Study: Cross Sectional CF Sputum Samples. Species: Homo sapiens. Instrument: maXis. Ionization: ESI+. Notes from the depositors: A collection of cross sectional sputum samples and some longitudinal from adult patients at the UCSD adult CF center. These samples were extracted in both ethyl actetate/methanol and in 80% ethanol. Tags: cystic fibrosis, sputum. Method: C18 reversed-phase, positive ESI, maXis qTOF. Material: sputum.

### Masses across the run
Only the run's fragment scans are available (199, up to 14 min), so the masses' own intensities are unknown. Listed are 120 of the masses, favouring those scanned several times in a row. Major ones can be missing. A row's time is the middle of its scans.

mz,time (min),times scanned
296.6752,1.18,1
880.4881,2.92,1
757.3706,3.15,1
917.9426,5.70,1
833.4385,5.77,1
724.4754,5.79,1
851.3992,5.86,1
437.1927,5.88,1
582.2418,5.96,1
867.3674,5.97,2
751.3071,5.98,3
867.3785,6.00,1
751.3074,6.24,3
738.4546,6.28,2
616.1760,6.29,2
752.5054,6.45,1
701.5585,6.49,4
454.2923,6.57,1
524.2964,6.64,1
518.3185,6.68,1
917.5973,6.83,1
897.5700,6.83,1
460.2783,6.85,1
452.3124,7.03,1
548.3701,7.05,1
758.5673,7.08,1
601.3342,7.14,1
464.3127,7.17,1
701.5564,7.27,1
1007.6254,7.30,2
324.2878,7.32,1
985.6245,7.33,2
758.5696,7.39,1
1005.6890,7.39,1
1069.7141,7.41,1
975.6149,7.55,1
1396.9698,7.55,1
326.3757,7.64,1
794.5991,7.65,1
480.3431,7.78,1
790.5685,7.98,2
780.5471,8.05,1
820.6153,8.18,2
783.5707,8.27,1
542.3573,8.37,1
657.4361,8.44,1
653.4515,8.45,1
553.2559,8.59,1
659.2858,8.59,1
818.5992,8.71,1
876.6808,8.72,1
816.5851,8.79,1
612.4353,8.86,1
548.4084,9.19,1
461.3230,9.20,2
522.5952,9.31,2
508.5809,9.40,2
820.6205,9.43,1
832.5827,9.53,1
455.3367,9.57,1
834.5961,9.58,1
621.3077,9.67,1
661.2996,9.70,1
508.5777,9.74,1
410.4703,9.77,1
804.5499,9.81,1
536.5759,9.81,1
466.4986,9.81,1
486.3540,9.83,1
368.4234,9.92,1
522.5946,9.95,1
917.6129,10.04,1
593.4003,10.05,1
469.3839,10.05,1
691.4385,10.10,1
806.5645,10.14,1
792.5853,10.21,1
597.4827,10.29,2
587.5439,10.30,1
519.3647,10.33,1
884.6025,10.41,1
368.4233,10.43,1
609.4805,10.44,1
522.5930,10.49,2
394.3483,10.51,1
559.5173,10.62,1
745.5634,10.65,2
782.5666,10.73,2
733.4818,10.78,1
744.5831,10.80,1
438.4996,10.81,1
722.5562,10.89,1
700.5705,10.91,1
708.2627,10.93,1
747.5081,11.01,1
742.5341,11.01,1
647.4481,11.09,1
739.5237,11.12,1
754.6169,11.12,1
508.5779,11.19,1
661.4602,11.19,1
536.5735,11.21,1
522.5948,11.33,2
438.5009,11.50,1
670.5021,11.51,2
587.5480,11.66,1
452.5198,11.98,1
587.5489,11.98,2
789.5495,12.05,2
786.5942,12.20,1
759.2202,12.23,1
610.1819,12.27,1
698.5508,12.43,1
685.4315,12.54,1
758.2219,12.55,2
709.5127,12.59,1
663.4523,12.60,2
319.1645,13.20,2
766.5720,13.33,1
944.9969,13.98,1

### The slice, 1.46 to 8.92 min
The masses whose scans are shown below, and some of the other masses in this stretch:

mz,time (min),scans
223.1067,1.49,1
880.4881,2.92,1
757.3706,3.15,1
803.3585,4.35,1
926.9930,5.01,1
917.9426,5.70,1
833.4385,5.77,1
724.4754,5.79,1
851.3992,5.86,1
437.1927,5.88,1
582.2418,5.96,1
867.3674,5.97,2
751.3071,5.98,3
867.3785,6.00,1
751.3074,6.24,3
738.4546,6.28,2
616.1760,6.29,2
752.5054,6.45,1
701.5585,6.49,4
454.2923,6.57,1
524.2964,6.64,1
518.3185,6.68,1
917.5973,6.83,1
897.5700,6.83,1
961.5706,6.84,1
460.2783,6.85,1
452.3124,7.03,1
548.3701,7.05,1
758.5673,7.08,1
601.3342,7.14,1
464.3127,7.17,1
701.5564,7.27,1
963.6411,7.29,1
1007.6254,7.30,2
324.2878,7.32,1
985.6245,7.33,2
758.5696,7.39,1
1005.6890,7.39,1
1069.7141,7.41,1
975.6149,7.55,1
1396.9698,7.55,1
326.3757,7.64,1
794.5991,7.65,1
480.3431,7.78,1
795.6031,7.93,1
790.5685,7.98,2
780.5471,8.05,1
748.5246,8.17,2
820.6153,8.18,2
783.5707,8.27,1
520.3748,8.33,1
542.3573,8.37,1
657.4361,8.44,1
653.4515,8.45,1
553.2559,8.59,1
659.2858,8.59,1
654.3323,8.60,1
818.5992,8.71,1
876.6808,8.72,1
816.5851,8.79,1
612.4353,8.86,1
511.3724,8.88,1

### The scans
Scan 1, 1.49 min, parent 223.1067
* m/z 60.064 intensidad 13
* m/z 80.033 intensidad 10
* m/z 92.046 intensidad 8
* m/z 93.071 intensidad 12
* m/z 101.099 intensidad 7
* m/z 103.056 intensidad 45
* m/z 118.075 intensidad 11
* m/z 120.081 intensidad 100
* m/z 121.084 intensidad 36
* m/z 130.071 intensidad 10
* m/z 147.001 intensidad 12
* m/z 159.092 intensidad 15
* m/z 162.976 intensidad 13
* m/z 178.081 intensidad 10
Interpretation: C11H15N2O3+; most likely C11H14N2O3 as [M+H]+. No structure assigned. Some main peaks are unassigned, so the spectrum may be mixed.

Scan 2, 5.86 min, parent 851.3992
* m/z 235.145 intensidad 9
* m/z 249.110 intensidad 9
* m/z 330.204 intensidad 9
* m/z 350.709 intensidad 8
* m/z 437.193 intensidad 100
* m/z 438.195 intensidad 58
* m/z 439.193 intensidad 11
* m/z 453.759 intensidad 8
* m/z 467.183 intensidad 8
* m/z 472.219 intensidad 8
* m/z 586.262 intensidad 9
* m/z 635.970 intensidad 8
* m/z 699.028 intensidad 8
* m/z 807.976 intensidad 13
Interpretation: Best ion formula, uncertain: C48H60NaO12+. A better scan would help confirm this.
Assigned peaks: 249.110 = C12H18NaO4+

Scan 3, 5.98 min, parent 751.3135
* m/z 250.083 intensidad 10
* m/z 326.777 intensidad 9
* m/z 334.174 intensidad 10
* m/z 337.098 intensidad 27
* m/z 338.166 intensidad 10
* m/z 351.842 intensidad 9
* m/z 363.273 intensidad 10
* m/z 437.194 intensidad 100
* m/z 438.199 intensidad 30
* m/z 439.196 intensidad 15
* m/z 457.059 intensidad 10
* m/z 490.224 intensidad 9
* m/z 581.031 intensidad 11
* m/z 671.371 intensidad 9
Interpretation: Tentative formulas, best first: C35H52NaO16+, score 0.10. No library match.

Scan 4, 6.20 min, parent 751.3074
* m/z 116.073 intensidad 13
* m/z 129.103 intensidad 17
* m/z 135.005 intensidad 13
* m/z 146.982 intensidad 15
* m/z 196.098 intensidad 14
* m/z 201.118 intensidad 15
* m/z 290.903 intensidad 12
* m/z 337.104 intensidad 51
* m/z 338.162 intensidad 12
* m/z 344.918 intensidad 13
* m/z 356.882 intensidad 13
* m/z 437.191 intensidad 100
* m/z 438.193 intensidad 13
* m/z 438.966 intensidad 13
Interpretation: By mass alone: 129.103 C6H13N2O+. Formula: undetermined. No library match.

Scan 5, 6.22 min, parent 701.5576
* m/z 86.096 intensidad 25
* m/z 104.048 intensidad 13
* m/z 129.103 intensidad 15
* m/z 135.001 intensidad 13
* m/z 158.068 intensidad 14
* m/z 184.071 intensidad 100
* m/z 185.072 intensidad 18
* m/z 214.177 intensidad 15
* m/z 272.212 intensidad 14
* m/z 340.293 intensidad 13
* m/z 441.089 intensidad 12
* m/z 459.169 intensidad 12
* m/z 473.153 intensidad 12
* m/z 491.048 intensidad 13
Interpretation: SM 34:2;O2, C39H77N2O6P, [M+H]+; sphingomyelin by its class-specific fragments.
Assigned peaks: 86.096 = C5H12N+ | 129.103 = C6H13N2O+

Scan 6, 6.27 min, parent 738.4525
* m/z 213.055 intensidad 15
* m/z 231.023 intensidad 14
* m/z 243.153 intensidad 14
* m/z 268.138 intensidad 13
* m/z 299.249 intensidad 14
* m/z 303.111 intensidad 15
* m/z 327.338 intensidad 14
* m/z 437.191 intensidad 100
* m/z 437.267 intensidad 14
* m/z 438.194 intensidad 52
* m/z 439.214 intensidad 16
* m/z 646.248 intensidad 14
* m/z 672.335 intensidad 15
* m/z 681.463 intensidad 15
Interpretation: Formula: undetermined. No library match.

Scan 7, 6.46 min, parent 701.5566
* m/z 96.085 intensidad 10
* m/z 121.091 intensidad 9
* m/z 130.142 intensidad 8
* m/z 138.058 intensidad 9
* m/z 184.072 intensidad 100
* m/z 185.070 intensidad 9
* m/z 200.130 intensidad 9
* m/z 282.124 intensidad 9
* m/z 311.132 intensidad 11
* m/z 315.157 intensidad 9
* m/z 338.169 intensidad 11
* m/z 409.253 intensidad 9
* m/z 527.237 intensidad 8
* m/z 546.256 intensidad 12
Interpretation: Lipid: SM 34:2;O2 (C39H77N2O6P, [M+H]+).
Assigned peaks: 185.070 = C11H9N2O+ | 282.124 = C14H21NO3P+

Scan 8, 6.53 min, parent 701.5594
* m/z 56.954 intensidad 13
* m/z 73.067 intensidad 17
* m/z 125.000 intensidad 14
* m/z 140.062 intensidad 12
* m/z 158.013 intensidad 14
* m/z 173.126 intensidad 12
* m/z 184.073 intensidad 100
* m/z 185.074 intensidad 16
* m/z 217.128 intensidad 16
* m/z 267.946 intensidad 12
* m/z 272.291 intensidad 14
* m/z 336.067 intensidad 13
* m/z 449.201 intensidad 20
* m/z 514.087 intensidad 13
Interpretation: Level 3: SM 34:2;O2 | C39H77N2O6P | [M+H]+. Sum composition; the individual chains are not resolved.
Assigned peaks: 125.000 = C2H6O4P+ | 158.013 = C6H7O3P+•

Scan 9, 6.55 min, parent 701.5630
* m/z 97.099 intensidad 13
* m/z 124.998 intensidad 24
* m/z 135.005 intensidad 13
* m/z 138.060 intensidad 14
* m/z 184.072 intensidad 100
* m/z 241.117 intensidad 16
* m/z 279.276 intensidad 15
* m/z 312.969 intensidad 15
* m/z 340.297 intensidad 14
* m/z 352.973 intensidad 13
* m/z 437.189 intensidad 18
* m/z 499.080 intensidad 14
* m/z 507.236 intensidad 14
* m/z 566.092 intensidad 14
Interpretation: Best ion formula, uncertain: C39H78N2O6P+. A better scan would help confirm this.

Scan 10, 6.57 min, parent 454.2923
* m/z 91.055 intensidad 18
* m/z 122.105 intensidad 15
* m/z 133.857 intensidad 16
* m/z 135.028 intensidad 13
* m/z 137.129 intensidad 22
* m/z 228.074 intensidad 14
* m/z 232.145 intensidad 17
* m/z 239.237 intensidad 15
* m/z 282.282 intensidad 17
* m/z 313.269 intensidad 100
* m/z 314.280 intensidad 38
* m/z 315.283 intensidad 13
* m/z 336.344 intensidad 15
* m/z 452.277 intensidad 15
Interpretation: Best ion formula, uncertain: C21H45NO7P+.

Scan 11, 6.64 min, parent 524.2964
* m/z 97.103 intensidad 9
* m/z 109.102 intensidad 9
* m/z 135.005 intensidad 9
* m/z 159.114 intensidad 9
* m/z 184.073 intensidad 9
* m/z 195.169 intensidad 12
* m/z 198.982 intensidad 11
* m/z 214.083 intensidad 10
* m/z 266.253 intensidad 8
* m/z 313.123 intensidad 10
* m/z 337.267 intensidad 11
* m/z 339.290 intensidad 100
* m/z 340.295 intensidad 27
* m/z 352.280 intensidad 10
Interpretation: Best ion formula, uncertain: C24H47NO9P+. Class: Glycerophospholipids.
Assigned peaks: 214.083 = C6H17NO5P+ | 339.290 = C21H39O3+ (loss of C3H8NO6P)

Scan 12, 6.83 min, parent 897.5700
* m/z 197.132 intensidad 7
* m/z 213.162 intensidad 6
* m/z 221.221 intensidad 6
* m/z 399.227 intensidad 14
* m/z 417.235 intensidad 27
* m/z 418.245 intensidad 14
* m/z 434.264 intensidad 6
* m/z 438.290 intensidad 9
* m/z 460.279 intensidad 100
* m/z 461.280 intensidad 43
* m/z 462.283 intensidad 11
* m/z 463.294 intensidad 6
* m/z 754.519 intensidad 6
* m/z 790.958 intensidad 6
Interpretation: A weak lead: LPE O-16:1, C21H44NO6P, [2M+Na]+. This ion alone may not settle the call.

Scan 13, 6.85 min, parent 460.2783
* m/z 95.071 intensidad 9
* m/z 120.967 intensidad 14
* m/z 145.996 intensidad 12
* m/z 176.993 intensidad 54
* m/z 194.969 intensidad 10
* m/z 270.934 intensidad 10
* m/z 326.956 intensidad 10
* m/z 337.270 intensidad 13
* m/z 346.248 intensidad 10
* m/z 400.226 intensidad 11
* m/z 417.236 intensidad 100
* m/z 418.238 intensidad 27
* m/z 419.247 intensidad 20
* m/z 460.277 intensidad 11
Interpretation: Appears at about the same time as scan 12, and the two masses fit one molecule, C21H44NO6P, as [2M+Na]+ there and [M+Na]+ here. Likely the lipid LPE O-16:1 (C21H44NO6P, [M+Na]+).
Assigned peaks: 176.993 = C3H7NaO5P+ | 337.270 = C19H38NaO3+ (loss of C2H6NO3P) | 417.236 = C19H39NaO6P+ (loss of C2H5N) | 460.277 = C21H44NNaO6P+ precursor

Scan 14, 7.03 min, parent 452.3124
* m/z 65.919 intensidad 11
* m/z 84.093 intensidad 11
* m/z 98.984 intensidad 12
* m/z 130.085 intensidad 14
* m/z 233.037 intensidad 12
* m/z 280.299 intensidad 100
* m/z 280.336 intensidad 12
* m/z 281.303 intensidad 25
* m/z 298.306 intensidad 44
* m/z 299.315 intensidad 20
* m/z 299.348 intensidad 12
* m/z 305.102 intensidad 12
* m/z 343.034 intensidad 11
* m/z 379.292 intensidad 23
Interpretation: Best ion formula, uncertain: C22H47NO6P+.

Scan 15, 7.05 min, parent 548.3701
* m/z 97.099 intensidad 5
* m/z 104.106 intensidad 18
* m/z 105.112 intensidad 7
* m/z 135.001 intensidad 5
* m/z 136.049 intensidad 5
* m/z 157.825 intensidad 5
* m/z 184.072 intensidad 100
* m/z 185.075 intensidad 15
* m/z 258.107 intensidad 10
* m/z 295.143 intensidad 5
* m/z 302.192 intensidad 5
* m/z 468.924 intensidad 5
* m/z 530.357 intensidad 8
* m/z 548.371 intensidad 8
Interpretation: Likely the lipid LPC 20:2 (C28H54NO7P, [M+H]+).
Assigned peaks: 104.106 = C5H14NO+ | 530.357 = C28H53NO6P+ (loss of H2O) | 548.371 = C28H55NO7P+ precursor

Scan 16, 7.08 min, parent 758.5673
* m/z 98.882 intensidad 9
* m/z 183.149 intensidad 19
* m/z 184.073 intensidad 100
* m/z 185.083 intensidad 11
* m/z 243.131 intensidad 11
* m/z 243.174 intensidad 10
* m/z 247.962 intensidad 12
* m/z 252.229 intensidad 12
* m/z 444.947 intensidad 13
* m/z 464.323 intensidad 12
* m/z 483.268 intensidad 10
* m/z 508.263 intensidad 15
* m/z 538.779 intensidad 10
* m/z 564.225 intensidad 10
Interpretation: Likely the lipid PC 34:2 (C42H80NO8P, [M+H]+).
Assigned peaks: 185.083 = C12H11NO+• | 243.174 = C17H23O+

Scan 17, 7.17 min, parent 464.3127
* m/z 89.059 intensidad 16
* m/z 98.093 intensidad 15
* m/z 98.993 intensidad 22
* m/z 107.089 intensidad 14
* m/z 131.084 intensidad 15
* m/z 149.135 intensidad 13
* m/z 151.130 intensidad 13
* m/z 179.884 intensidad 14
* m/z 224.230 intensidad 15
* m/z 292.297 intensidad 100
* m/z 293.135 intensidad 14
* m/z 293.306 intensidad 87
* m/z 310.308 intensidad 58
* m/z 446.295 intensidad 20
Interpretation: Composition C23H47NO6P+; not identified further.

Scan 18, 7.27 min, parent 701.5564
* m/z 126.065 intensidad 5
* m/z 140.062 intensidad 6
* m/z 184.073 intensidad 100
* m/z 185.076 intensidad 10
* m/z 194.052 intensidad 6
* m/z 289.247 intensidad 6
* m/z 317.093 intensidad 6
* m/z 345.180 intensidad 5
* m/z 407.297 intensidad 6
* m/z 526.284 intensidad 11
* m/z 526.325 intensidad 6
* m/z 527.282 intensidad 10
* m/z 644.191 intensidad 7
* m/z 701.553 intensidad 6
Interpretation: [M+H]+ of SM 34:2;O2, C39H77N2O6P (rule-based lipid annotation).
Assigned peaks: 289.247 = C15H33N2O3+ | 701.553 = C39H78N2O6P+ precursor

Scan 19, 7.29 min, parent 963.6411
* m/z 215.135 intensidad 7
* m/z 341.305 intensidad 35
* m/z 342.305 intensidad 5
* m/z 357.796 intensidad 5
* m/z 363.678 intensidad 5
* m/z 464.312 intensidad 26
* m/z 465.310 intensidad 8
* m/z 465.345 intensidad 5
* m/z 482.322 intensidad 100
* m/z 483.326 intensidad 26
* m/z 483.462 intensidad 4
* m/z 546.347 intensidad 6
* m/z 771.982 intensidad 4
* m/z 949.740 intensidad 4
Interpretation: Best ion formula, uncertain: C46H97N2O14P2+. A better scan would help confirm this.
Assigned peaks: 341.305 = C21H41O3+ | 482.322 = C23H49NO7P+

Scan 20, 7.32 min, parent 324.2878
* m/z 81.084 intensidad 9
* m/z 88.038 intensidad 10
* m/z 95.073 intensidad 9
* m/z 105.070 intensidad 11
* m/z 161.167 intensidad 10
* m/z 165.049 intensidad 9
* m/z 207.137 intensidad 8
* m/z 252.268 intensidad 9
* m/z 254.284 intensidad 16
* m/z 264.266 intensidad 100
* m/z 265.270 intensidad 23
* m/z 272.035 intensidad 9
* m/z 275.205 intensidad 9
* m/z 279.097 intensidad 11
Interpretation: Neutral losses: C2H4O2 to 264.266. By mass alone: 105.070 C8H9+. Formula: undetermined. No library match.

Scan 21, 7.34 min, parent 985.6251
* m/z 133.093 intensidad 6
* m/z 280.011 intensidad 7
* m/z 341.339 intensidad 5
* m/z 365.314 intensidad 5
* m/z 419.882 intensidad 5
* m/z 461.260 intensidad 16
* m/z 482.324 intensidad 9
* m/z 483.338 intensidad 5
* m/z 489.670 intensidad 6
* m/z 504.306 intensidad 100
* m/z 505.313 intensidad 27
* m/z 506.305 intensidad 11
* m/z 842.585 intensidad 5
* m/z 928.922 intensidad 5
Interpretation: A weak lead: LPE 18:0, C23H48NO7P, [2M+Na]+. This ion alone may not settle the call.
Assigned peaks: 280.011 = C6H13NNaO6P2+ | 341.339 = C22H45O2+

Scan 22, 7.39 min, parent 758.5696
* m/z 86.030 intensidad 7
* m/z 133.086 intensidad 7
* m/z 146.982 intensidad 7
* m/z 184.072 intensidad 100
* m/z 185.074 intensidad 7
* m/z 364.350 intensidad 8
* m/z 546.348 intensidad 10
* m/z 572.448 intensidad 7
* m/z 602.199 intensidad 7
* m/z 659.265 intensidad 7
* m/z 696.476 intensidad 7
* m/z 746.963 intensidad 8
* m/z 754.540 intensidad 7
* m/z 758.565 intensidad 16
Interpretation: Composition C42H81NO8P+; not identified further. A better scan would help confirm this.

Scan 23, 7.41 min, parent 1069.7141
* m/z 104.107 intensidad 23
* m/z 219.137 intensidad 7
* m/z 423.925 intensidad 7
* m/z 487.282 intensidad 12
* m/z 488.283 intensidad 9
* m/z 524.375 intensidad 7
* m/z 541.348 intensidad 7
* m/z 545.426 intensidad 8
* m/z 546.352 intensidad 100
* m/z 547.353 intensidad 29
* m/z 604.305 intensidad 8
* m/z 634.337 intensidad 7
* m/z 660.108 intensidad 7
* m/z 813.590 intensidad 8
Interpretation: Best ion formula, uncertain: C52H108N2NaO14P2+. This ion alone may not settle the call. Some main peaks are unassigned, so the spectrum may be mixed.

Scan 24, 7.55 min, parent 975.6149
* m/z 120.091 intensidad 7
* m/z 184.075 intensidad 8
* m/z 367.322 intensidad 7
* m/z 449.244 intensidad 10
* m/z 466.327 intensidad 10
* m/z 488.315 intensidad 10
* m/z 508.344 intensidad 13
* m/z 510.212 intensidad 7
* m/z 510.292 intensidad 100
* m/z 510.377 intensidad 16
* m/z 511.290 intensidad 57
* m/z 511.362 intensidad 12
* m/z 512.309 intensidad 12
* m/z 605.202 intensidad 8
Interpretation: Best ion formula, uncertain: C53H87N2O14+.
Possible structures for C53H83NO14 [M+NH4]+ (probability): 001, RAD, COC1CC2CCC(C)C(O)(O2)C(=O)C(=O)N2CCCCC2C(=O)OC(C(C)CC2CCC(OCCO)C(OC)C2)CC(=O)C(C)C=C(C)C(O)C(OC)C(=O)C(C)CC(C)C=CC=CC=C1C: 0.10 | COC1CC2CCC(C)C(=O)C(O)(O2)C(=O)N2CCCCC2C(=O)OC(C(C)CC2CCC(OCCO)C(OC)C2)CC(=O)C(C)C=C(C)C(O)C(OC)C(=O)C(C)CC(C)C=CC=CC=C1C: 0.03 | other: 0.87
Assigned peaks: 367.322 = C23H43O3+ | 449.244 = C27H33N2O4+ | 488.315 = C32H42NO3+ | 508.344 = C32H46NO4+ | 510.212 = C28H32NO8+ | 510.292 = C23H44NO11+ | 510.377 = C29H52NO6+ | 511.290 = C27H43O9+

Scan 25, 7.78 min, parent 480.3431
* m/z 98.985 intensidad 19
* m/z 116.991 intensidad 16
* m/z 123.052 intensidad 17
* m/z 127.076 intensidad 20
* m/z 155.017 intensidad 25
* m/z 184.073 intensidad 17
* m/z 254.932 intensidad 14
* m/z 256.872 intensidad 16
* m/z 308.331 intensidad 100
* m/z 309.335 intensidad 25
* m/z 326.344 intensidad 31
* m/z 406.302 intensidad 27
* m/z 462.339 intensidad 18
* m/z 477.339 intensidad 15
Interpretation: Best ion formula, uncertain: C24H51NO6P+.

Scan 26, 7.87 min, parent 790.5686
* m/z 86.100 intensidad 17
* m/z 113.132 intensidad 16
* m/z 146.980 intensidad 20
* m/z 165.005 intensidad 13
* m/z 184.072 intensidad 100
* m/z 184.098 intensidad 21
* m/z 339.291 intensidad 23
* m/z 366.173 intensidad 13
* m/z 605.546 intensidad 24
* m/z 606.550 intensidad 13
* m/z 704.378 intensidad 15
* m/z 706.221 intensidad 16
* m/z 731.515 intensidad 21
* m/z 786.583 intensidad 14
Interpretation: Best ion formula, uncertain: C44H82NNaO7P+. This ion alone may not settle the call.
Assigned peaks: 113.132 = C8H17+ | 339.291 = C21H39O3+

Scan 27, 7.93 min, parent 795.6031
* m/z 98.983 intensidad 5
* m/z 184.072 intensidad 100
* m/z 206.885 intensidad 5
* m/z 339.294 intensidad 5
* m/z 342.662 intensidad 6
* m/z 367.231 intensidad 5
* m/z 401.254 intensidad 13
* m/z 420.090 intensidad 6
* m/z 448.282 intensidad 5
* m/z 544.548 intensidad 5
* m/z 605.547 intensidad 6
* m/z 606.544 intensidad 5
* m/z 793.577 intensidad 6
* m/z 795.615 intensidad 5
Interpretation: Likely the lipid SM 40:5;O3 (C45H83N2O7P, [M+H]+).
Assigned peaks: 448.282 = C22H43NO6P+ | 544.548 = C37H70NO+ | 606.544 = C38H72NO4+ (loss of C7H12NO3P)

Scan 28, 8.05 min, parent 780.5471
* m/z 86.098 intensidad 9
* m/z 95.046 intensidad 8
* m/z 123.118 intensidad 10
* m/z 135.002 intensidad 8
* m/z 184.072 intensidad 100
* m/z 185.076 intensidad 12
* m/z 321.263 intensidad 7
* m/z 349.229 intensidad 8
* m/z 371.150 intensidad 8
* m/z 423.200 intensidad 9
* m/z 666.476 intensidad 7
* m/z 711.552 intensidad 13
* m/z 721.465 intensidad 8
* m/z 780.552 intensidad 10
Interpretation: C44H79NO8P+; most likely C44H78NO8P as [M+H]+. No structure assigned. A better scan would help confirm this.
Assigned peaks: 321.263 = C17H37O5+ | 711.552 = C41H78NO6P+• | 780.552 = C44H79NO8P+ precursor

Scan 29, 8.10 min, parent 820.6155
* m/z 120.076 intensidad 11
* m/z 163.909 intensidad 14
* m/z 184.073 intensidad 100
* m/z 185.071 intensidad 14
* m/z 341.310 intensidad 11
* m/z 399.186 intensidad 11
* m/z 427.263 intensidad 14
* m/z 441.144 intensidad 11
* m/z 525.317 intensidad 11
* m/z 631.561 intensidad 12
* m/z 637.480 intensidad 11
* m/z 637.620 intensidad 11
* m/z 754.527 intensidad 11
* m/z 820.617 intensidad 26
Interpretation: A weak lead: PC O-40:6, C48H86NO7P, [M+H]+. A better scan would help confirm this.
Assigned peaks: 341.310 = C24H39N+• | 637.480 = C37H68NO5P+• | 820.617 = C48H87NO7P+ precursor

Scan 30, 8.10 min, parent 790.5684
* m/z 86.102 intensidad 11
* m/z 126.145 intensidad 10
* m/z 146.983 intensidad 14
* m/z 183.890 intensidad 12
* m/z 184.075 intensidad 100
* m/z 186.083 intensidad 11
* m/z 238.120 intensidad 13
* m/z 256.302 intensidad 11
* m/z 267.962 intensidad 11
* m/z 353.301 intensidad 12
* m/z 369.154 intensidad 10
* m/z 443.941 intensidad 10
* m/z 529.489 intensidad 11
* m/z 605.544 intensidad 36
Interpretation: Best ion formula, uncertain: C44H82NNaO7P+. This ion alone may not settle the call.
Assigned peaks: 146.983 = C4H4O4P+ | 353.301 = C20H42NaO3+

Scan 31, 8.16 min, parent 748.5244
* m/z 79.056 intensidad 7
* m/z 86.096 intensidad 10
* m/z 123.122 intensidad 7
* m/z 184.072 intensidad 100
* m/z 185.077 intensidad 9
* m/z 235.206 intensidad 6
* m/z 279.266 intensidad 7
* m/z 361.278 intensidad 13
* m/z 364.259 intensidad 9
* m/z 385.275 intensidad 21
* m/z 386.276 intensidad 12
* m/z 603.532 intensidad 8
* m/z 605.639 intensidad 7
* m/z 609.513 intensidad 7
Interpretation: Best ion formula, uncertain: C43H75NO7P+. Class: Glycerophospholipids.
Assigned peaks: 86.096 = C5H12N+ | 235.206 = C16H27O+ | 361.278 = C26H35N+• | 364.259 = C18H39NO4P+ | 385.275 = C25H37O3+ | 603.532 = C39H71O4+ (loss of C4H4NO3P)

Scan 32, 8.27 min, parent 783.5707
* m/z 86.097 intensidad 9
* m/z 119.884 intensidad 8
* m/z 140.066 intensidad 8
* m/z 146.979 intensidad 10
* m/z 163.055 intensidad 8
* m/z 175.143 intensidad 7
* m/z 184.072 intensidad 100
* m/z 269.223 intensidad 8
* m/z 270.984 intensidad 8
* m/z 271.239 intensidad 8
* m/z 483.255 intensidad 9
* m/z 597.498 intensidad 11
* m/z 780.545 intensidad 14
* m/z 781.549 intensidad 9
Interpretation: By mass alone: 86.097 C5H12N+. Formula: undetermined. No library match.

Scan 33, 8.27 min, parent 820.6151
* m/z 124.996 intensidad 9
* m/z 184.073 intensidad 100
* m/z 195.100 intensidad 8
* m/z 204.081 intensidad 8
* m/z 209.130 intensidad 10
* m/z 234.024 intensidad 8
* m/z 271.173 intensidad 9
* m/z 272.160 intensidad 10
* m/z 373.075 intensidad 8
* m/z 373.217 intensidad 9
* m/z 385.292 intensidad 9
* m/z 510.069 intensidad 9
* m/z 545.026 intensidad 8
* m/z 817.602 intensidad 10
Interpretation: A weak lead: PC O-40:6, C48H86NO7P, [M+H]+. A better scan would help confirm this.
Assigned peaks: 204.081 = C15H10N+ | 209.130 = C9H22O3P+ | 373.217 = C26H29O2+

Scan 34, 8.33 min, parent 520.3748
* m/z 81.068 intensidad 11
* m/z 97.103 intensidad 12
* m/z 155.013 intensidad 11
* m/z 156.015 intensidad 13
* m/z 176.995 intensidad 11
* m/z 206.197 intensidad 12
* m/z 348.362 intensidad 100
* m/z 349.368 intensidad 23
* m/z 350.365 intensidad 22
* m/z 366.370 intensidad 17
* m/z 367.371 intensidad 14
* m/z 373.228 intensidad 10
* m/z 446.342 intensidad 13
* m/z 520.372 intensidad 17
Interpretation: A weak lead: LPE O-22:2, C27H54NO6P, [M+H]+.

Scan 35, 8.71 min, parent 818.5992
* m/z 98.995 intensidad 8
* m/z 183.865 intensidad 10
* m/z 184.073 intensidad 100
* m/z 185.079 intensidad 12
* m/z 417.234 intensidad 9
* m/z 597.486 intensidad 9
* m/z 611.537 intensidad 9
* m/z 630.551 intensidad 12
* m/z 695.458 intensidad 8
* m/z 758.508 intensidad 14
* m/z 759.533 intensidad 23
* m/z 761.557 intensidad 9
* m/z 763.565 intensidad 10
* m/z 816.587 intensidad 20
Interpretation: Best ion formula, uncertain: C48H85NO7P+. Class: Glycerophospholipids. A better scan would help confirm this.
Assigned peaks: 611.537 = C41H71O3+ | 759.533 = C45H76O7P+ (loss of C3H9N) | 763.565 = C45H80O7P+ (loss of C3H5N)

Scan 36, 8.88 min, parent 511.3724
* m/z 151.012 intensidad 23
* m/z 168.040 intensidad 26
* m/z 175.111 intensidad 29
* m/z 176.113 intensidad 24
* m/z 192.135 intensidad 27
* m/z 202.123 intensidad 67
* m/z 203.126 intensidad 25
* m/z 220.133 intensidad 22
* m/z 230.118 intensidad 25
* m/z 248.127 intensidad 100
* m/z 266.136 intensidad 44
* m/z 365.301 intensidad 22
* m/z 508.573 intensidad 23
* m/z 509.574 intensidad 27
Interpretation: Formula: undetermined. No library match.

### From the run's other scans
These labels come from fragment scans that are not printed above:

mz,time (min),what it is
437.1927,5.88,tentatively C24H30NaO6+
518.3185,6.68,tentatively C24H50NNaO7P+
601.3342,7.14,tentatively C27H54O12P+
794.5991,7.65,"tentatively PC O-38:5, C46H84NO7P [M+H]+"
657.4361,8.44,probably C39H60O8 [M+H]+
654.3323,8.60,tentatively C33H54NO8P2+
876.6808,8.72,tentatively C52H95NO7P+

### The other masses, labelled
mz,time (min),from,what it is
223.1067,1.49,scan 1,probably C11H14N2O3 [M+H]+ (the spectrum may be mixed)
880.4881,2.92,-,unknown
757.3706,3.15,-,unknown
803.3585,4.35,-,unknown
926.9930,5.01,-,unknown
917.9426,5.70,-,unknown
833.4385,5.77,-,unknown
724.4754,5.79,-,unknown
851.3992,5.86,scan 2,tentatively C48H60NaO12+
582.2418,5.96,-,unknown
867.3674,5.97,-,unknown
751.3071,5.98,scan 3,unknown
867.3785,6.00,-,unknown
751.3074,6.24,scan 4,unknown
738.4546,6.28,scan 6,unknown
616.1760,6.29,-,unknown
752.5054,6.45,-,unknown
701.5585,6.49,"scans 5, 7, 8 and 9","SM 34:2;O2, C39H77N2O6P [M+H]+"
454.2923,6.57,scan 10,tentatively C21H45NO7P+
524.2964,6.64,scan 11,tentatively C24H47NO9P+
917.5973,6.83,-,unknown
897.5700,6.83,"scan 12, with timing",probably [2M+Na]+ of the molecule that gives 460.2783 (likely LPE O-16:1)
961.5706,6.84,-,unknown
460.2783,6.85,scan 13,"likely LPE O-16:1, C21H44NO6P [M+Na]+"
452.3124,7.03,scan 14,tentatively C22H47NO6P+
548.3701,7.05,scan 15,"likely LPC 20:2, C28H54NO7P [M+H]+"
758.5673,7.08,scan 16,"likely PC 34:2, C42H80NO8P [M+H]+"
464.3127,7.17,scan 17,probably C23H47NO6P+
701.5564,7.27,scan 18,"SM 34:2;O2, C39H77N2O6P [M+H]+"
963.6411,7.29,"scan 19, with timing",probably [2M+H]+ of the molecule that gives 985.6245 (tentatively LPE 18:0)
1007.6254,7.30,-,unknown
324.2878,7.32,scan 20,unknown
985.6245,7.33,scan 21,"tentatively LPE 18:0, C23H48NO7P [2M+Na]+"
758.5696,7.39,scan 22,probably C42H81NO8P+
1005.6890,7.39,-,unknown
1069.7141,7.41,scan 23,tentatively C52H108N2NaO14P2+ (the spectrum may be mixed)
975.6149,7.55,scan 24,tentatively C53H87N2O14+
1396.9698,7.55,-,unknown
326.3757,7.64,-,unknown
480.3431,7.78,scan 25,tentatively C24H51NO6P+
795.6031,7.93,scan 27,"likely SM 40:5;O3, C45H83N2O7P [M+H]+"
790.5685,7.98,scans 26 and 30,tentatively C44H82NNaO7P+
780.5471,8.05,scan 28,probably C44H78NO8P [M+H]+
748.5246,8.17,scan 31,tentatively C43H75NO7P+
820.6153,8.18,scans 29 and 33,"tentatively PC O-40:6, C48H86NO7P [M+H]+"
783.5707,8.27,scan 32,unknown
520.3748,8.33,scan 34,"tentatively LPE O-22:2, C27H54NO6P [M+H]+"
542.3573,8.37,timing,probably [M+Na]+ of the molecule that gives 520.3748 (tentatively LPE O-22:2)
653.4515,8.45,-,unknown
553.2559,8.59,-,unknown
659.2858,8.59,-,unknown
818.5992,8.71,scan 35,tentatively C48H85NO7P+
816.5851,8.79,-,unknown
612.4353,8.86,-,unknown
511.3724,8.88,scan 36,unknown

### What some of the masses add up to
- At 6.85 min, 2 masses probably come from one molecule, likely LPE O-16:1 (C21H44NO6P): 460.2783 [M+Na]+ and 897.5700 [2M+Na]+.
- At 7.33 min, 2 masses probably come from one molecule, tentatively LPE 18:0 (C23H48NO7P): 985.6245 [2M+Na]+ and 963.6411 [2M+H]+.
- At 8.33 min, 2 masses probably come from one molecule, tentatively LPE O-22:2 (C27H54NO6P): 520.3748 [M+H]+ and 542.3573 [M+Na]+.